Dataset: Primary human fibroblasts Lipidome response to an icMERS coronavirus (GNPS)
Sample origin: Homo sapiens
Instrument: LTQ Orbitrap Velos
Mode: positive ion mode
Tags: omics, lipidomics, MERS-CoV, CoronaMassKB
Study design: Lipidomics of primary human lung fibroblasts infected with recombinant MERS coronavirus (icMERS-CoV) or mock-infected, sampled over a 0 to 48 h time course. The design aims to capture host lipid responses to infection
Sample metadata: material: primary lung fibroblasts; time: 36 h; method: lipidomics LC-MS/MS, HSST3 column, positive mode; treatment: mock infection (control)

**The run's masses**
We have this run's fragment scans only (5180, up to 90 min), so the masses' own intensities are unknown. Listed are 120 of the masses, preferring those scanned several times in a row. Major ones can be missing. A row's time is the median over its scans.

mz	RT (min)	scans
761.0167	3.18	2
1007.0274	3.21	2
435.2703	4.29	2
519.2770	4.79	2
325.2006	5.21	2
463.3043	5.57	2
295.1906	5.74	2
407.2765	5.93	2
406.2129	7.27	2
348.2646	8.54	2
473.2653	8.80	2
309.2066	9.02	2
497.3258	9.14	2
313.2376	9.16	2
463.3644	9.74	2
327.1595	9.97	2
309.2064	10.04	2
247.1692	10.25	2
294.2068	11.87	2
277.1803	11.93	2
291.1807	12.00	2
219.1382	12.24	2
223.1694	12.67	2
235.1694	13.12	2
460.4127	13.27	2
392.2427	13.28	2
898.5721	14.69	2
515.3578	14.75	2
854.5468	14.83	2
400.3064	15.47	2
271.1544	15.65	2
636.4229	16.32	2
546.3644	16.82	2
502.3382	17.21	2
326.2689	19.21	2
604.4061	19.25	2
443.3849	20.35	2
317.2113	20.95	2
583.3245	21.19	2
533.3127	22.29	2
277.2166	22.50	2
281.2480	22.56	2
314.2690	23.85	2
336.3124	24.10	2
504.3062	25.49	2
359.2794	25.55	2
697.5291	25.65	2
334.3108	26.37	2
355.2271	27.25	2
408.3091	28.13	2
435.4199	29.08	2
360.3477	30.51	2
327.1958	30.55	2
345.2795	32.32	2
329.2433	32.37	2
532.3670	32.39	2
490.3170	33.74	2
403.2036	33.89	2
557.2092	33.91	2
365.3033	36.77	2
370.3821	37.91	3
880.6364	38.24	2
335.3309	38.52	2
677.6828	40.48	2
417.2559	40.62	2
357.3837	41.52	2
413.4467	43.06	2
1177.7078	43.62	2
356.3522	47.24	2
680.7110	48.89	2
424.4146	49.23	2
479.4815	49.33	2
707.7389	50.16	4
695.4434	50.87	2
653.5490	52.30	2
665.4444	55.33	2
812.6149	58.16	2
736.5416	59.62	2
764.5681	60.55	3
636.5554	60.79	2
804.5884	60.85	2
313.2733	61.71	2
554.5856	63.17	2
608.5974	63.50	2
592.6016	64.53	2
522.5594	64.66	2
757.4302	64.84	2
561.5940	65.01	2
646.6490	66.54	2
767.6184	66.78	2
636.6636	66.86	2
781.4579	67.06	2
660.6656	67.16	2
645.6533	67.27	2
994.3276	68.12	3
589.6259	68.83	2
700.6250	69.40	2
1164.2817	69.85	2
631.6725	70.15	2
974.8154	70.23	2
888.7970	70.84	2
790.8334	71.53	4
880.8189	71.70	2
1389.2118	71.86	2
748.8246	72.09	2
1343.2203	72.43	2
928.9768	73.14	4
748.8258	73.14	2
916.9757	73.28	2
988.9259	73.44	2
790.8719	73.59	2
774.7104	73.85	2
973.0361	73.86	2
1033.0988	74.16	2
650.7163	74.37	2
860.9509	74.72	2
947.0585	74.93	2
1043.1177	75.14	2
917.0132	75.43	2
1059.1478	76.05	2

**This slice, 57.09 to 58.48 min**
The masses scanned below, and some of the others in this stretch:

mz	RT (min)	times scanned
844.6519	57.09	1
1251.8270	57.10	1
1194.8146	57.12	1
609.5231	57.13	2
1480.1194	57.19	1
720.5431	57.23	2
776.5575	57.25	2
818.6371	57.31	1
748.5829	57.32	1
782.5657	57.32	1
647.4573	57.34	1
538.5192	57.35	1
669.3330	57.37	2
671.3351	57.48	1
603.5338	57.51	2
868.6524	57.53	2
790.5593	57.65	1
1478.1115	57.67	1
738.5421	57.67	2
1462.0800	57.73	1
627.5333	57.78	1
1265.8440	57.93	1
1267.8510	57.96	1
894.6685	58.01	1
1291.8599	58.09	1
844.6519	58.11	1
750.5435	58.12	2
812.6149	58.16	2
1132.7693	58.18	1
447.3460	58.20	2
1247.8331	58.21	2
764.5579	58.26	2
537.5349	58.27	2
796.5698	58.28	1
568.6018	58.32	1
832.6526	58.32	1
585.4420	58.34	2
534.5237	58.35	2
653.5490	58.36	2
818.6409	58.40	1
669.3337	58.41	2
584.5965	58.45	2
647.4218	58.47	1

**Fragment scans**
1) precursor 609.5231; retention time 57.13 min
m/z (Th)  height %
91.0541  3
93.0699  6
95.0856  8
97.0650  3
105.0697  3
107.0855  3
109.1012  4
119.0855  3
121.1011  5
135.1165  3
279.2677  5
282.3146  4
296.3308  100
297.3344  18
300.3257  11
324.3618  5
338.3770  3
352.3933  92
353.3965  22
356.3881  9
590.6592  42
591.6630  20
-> Fragments with one fitting formula: 95.0856 C7H11+, 93.0699 C7H9+.

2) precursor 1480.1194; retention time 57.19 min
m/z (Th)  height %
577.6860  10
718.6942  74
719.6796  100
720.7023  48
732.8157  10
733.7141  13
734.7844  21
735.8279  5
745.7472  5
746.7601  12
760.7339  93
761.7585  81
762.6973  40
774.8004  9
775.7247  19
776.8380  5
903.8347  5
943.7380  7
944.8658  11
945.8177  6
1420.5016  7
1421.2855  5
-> Tentative composition C82H161O17P2+. Some main peaks are unassigned, so the spectrum may be mixed.

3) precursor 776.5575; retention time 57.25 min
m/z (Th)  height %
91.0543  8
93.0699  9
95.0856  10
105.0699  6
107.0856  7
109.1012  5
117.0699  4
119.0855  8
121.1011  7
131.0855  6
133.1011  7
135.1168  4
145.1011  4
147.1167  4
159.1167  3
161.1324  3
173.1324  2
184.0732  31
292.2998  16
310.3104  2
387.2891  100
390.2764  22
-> The ion is C45H79NO7P+.
Peaks:
  91.0543 C7H7+
  93.0699 C7H9+
  95.0856 C7H11+
  105.0699 C8H9+
  107.0856 C8H11+
  109.1012 C8H13+
  119.0855 C9H11+
  121.1011 C9H13+
  131.0855 C10H11+
  133.1011 C10H13+
  135.1168 C10H15+
  145.1011 C11H13+
  184.0732 C5H15NO4P+
  292.2998 C20H38N+
  387.2891 C25H39O3+

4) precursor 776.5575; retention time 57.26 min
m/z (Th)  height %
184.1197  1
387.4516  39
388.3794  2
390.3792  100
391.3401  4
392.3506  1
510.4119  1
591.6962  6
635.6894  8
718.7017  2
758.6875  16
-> The ion is C45H79NO7P+. This scan alone may not settle the call. Some main peaks are unassigned, so the spectrum may be mixed.

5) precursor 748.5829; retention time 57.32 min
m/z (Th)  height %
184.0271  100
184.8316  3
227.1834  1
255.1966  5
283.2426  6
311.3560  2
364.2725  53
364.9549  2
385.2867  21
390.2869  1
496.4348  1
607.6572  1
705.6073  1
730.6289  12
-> Tentative composition C41H83NO8P+. Class: Glycerophospholipids. This scan alone may not settle the call.
Peaks:
  184.0271 C8H9O3P+•
  255.1966 C15H27O3+
  283.2426 C21H31+

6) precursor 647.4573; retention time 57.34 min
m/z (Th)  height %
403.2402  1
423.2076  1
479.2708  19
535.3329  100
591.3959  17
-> [M+H]+ of C42H63O3P; probably Irgafos 168, CC(C)(C)c1ccc(OP(Oc2ccc(C(C)(C)C)cc2C(C)(C)C)Oc2ccc(C(C)(C)C)cc2C(C)(C)C)c(C(C)(C)C)c1 or a near isomer. Class: Benzene and substituted derivatives.
Candidates for C42H63O3P [M+H]+, with the chance of each:
  Irgafos 168, CC(C)(C)c1ccc(OP(Oc2ccc(C(C)(C)C)cc2C(C)(C)C)Oc2ccc(C(C)(C)C)cc2C(C)(C)C)c(C(C)(C)C)c1, p=41%
  other, p=59%
Peaks:
  479.2708 C30H40O3P+
  535.3329 C34H48O3P+
  591.3959 C38H56O3P+

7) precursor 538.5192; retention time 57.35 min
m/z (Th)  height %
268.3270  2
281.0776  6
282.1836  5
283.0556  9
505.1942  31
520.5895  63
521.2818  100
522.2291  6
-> Tentative composition C34H68NO3+. This scan alone may not settle the call.

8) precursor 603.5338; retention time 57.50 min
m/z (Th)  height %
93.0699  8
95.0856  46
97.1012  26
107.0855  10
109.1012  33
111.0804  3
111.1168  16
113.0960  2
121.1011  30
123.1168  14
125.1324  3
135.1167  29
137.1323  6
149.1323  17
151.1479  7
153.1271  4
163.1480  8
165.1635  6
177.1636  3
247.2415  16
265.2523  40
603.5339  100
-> Ion C39H71O4+, likely [M+H-H2O]+ of C39H72O5; structure open.
Peaks:
  93.0699 C7H9+
  95.0856 C7H11+
  97.1012 C7H13+
  107.0855 C8H11+
  109.1012 C8H13+
  111.0804 C7H11O+
  111.1168 C8H15+
  113.0960 C7H13O+
  121.1011 C9H13+
  123.1168 C9H15+
  125.1324 C9H17+
  135.1167 C10H15+
  137.1323 C10H17+
  149.1323 C11H17+
  151.1479 C11H19+
  153.1271 C10H17O+
  163.1480 C12H19+
  165.1635 C12H21+
  177.1636 C13H21+
  247.2415 C18H31+
  265.2523 C18H33O+
  603.5339 C39H71O4+ precursor

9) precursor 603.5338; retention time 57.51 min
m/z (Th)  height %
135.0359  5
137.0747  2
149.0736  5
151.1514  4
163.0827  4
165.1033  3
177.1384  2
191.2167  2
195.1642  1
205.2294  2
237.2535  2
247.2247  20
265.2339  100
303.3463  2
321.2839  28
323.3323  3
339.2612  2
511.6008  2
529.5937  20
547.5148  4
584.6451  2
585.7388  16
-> Tentative composition C39H71O4+.

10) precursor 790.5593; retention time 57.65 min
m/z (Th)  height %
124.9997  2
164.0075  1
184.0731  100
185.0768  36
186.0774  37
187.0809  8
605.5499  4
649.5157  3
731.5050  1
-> Tentative composition C42H81NO10P+. This scan alone may not settle the call.
Peaks:
  184.0731 C5H15NO4P+

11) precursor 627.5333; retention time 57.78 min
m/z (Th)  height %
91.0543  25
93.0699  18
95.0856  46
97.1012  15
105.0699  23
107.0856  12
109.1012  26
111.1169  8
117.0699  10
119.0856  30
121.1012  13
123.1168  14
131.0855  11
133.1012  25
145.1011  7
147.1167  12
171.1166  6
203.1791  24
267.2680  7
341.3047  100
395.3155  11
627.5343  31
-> Ion C41H71O4+, likely [M+H-H2O]+ of C41H72O5; structure open.
Peaks:
  91.0543 C7H7+
  93.0699 C7H9+
  95.0856 C7H11+
  97.1012 C7H13+
  105.0699 C8H9+
  107.0856 C8H11+
  109.1012 C8H13+
  111.1169 C8H15+
  117.0699 C9H9+
  119.0856 C9H11+
  121.1012 C9H13+
  123.1168 C9H15+
  131.0855 C10H11+
  133.1012 C10H13+
  145.1011 C11H13+
  147.1167 C11H15+
  171.1166 C13H15+
  203.1791 C15H23+
  267.2680 C18H35O+
  341.3047 C21H41O3+
  395.3155 C24H43O4+
  627.5343 C41H71O4+ precursor

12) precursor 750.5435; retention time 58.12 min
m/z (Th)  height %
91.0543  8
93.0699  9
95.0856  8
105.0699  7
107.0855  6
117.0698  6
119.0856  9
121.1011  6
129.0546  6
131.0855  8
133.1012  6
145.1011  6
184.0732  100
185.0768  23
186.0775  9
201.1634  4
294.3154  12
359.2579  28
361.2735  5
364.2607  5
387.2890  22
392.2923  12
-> Tentative composition C43H77NO7P+.
Peaks:
  91.0543 C7H7+
  93.0699 C7H9+
  95.0856 C7H11+
  105.0699 C8H9+
  107.0855 C8H11+
  117.0698 C9H9+
  119.0856 C9H11+
  121.1011 C9H13+
  129.0546 C6H9O3+
  131.0855 C10H11+
  133.1012 C10H13+
  145.1011 C11H13+
  184.0732 C5H15NO4P+
  201.1634 C15H21+
  294.3154 C20H40N+
  359.2579 C23H35O3+
  361.2735 C23H37O3+
  387.2890 C25H39O3+

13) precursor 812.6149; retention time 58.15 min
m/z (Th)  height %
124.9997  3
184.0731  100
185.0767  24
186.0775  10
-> Lipid PC 38:3 (C46H86NO8P, [M+H]+); chains and positions are not fixed.
Peaks:
  184.0731 C5H15NO4P+

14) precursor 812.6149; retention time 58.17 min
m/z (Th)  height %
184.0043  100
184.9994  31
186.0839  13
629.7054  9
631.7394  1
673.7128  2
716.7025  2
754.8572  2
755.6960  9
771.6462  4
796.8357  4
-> The ion is C46H87NO8P+. This scan alone may not settle the call.

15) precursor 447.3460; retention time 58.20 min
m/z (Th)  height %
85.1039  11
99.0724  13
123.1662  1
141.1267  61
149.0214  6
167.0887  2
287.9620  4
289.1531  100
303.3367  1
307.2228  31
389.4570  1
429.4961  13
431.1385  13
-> Tentative composition C28H47O4+. Some main peaks are unassigned, so the spectrum may be mixed.

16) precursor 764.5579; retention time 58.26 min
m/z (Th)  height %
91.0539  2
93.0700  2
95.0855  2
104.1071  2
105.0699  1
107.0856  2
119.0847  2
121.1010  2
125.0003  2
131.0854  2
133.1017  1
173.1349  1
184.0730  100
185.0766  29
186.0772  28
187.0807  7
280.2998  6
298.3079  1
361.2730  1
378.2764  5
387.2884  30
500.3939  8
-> ether phosphatidylcholine; PC O-36:6; C44H78NO7P; [M+H]+.
Peaks:
  184.0730 C5H15NO4P+
  280.2998 C19H38N+
  387.2884 C25H39O3+

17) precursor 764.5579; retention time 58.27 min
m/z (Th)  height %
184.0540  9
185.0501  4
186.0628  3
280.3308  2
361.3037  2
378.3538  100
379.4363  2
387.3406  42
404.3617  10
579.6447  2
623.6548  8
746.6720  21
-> The ion is C44H79NO7P+. This scan alone may not settle the call. Some main peaks are unassigned, so the spectrum may be mixed.

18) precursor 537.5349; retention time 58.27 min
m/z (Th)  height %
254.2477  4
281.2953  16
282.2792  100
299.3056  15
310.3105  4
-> Ion C34H69N2O2+, likely [M+H]+ of C34H68N2O2; structure open. Class: Fatty Acyls.
Peaks:
  281.2953 C18H37N2+
  282.2792 C18H36NO+
  299.3056 C18H39N2O+
  310.3105 C20H40NO+

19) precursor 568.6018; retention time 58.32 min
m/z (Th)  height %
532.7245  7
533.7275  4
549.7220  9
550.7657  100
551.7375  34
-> Tentative composition C37H78NO2+. This scan alone may not settle the call.

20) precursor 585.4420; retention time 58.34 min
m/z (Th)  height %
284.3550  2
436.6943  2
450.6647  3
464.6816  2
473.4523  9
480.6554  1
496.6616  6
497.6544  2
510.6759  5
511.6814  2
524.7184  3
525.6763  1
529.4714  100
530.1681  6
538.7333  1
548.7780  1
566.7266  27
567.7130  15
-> Tentative composition C32H67KO4P+.
Candidates for C32H67O4P [M+K]+, with the chance of each:
  Dihexadecyl hydrogen phosphate, CCCCCCCCCCCCCCCCOP(=O)(O)OCCCCCCCCCCCCCCCC, p=36%
  other, p=64%
Peaks:
  529.4714 C32H66O3P+

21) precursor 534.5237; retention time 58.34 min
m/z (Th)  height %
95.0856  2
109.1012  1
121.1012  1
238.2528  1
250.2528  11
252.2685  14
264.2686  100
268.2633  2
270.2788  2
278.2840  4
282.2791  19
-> Cer 18:1;O2/17:0, C35H69NO3, [M+H-H2O]+; ceramide by its class-specific fragments.
Peaks:
  250.2528 C17H32N+
  252.2685 C17H34N+
  264.2686 C18H34N+
  278.2840 C19H36N+
  282.2791 C18H36NO+

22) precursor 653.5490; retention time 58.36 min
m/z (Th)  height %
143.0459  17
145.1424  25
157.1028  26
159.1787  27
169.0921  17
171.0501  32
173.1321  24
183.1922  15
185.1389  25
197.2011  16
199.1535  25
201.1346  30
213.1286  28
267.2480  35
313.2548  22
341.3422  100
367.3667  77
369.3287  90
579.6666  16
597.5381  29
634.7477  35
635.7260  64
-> The ion is C43H73O4+. This scan alone may not settle the call.

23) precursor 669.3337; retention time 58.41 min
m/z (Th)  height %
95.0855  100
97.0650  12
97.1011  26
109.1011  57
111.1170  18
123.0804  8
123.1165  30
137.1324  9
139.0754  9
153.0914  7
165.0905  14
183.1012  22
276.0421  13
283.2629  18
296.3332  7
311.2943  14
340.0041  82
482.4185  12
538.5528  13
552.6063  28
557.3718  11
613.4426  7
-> Fragments with one fitting formula: 137.1324 C10H17+, 123.1165 C9H15+, 111.1170 C8H15+, 109.1011 C8H13+, 97.1011 C7H13+, 95.0855 C7H11+.

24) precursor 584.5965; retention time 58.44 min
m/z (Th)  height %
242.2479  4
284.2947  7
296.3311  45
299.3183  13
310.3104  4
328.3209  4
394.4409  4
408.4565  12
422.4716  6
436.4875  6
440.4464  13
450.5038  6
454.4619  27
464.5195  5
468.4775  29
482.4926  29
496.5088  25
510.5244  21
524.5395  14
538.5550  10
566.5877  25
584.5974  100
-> Tentative composition C37H78NO3+.
Peaks:
  242.2479 C15H32NO+
  284.2947 C18H38NO+
  296.3311 C20H42N+
  310.3104 C20H40NO+
  328.3209 C20H42NO2+
  394.4409 C27H56N+
  408.4565 C28H58N+
  422.4716 C29H60N+
  436.4875 C30H62N+
  440.4464 C28H58NO2+
  450.5038 C31H64N+
  454.4619 C29H60NO2+
  464.5195 C32H66N+
  468.4775 C30H62NO2+
  482.4926 C31H64NO2+
  496.5088 C32H66NO2+
  510.5244 C33H68NO2+
  524.5395 C34H70NO2+
  538.5550 C35H72NO2+
  566.5877 C37H76NO2+
  584.5974 C37H78NO3+ precursor

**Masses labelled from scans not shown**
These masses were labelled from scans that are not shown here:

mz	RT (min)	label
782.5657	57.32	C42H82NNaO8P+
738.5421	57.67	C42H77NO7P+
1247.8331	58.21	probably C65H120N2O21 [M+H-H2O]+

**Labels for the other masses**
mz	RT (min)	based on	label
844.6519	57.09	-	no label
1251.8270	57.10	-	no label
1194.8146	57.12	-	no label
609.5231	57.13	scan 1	no label
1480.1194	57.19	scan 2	tentatively C82H161O17P2+ (the spectrum may be mixed)
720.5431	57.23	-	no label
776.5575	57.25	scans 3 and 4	C45H79NO7P+
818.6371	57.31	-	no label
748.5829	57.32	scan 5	tentatively C41H83NO8P+
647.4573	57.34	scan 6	likely Irgafos 168 or an isomer, C42H63O3P [M+H]+, usually a lab contaminant
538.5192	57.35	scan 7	tentatively C34H68NO3+
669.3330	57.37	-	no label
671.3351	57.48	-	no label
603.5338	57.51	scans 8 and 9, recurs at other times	probably C39H72O5 [M+H-H2O]+ (perhaps background, or a peak's tail)
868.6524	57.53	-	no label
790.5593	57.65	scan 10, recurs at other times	tentatively C42H81NO10P+ (perhaps background, or a peak's tail)
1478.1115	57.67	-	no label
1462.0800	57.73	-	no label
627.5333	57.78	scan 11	probably C41H72O5 [M+H-H2O]+
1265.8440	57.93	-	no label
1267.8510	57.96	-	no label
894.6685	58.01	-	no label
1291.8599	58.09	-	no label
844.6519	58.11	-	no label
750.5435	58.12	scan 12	tentatively C43H77NO7P+
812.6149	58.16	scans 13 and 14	PC 38:3, C46H86NO8P [M+H]+
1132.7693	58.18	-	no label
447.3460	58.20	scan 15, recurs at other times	tentatively C28H47O4+ (the spectrum may be mixed) (perhaps background, or a peak's tail)
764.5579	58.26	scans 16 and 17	PC O-36:6, C44H78NO7P [M+H]+
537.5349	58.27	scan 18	probably C34H68N2O2 [M+H]+
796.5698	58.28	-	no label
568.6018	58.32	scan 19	tentatively C37H78NO2+
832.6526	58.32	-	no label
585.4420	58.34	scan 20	tentatively C32H67KO4P+
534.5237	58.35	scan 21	Cer 18:1;O2/17:0, C35H69NO3 [M+H-H2O]+
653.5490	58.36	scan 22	probably C43H73O4+
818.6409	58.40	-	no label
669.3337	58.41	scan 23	no label
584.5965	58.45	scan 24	tentatively C37H78NO3+
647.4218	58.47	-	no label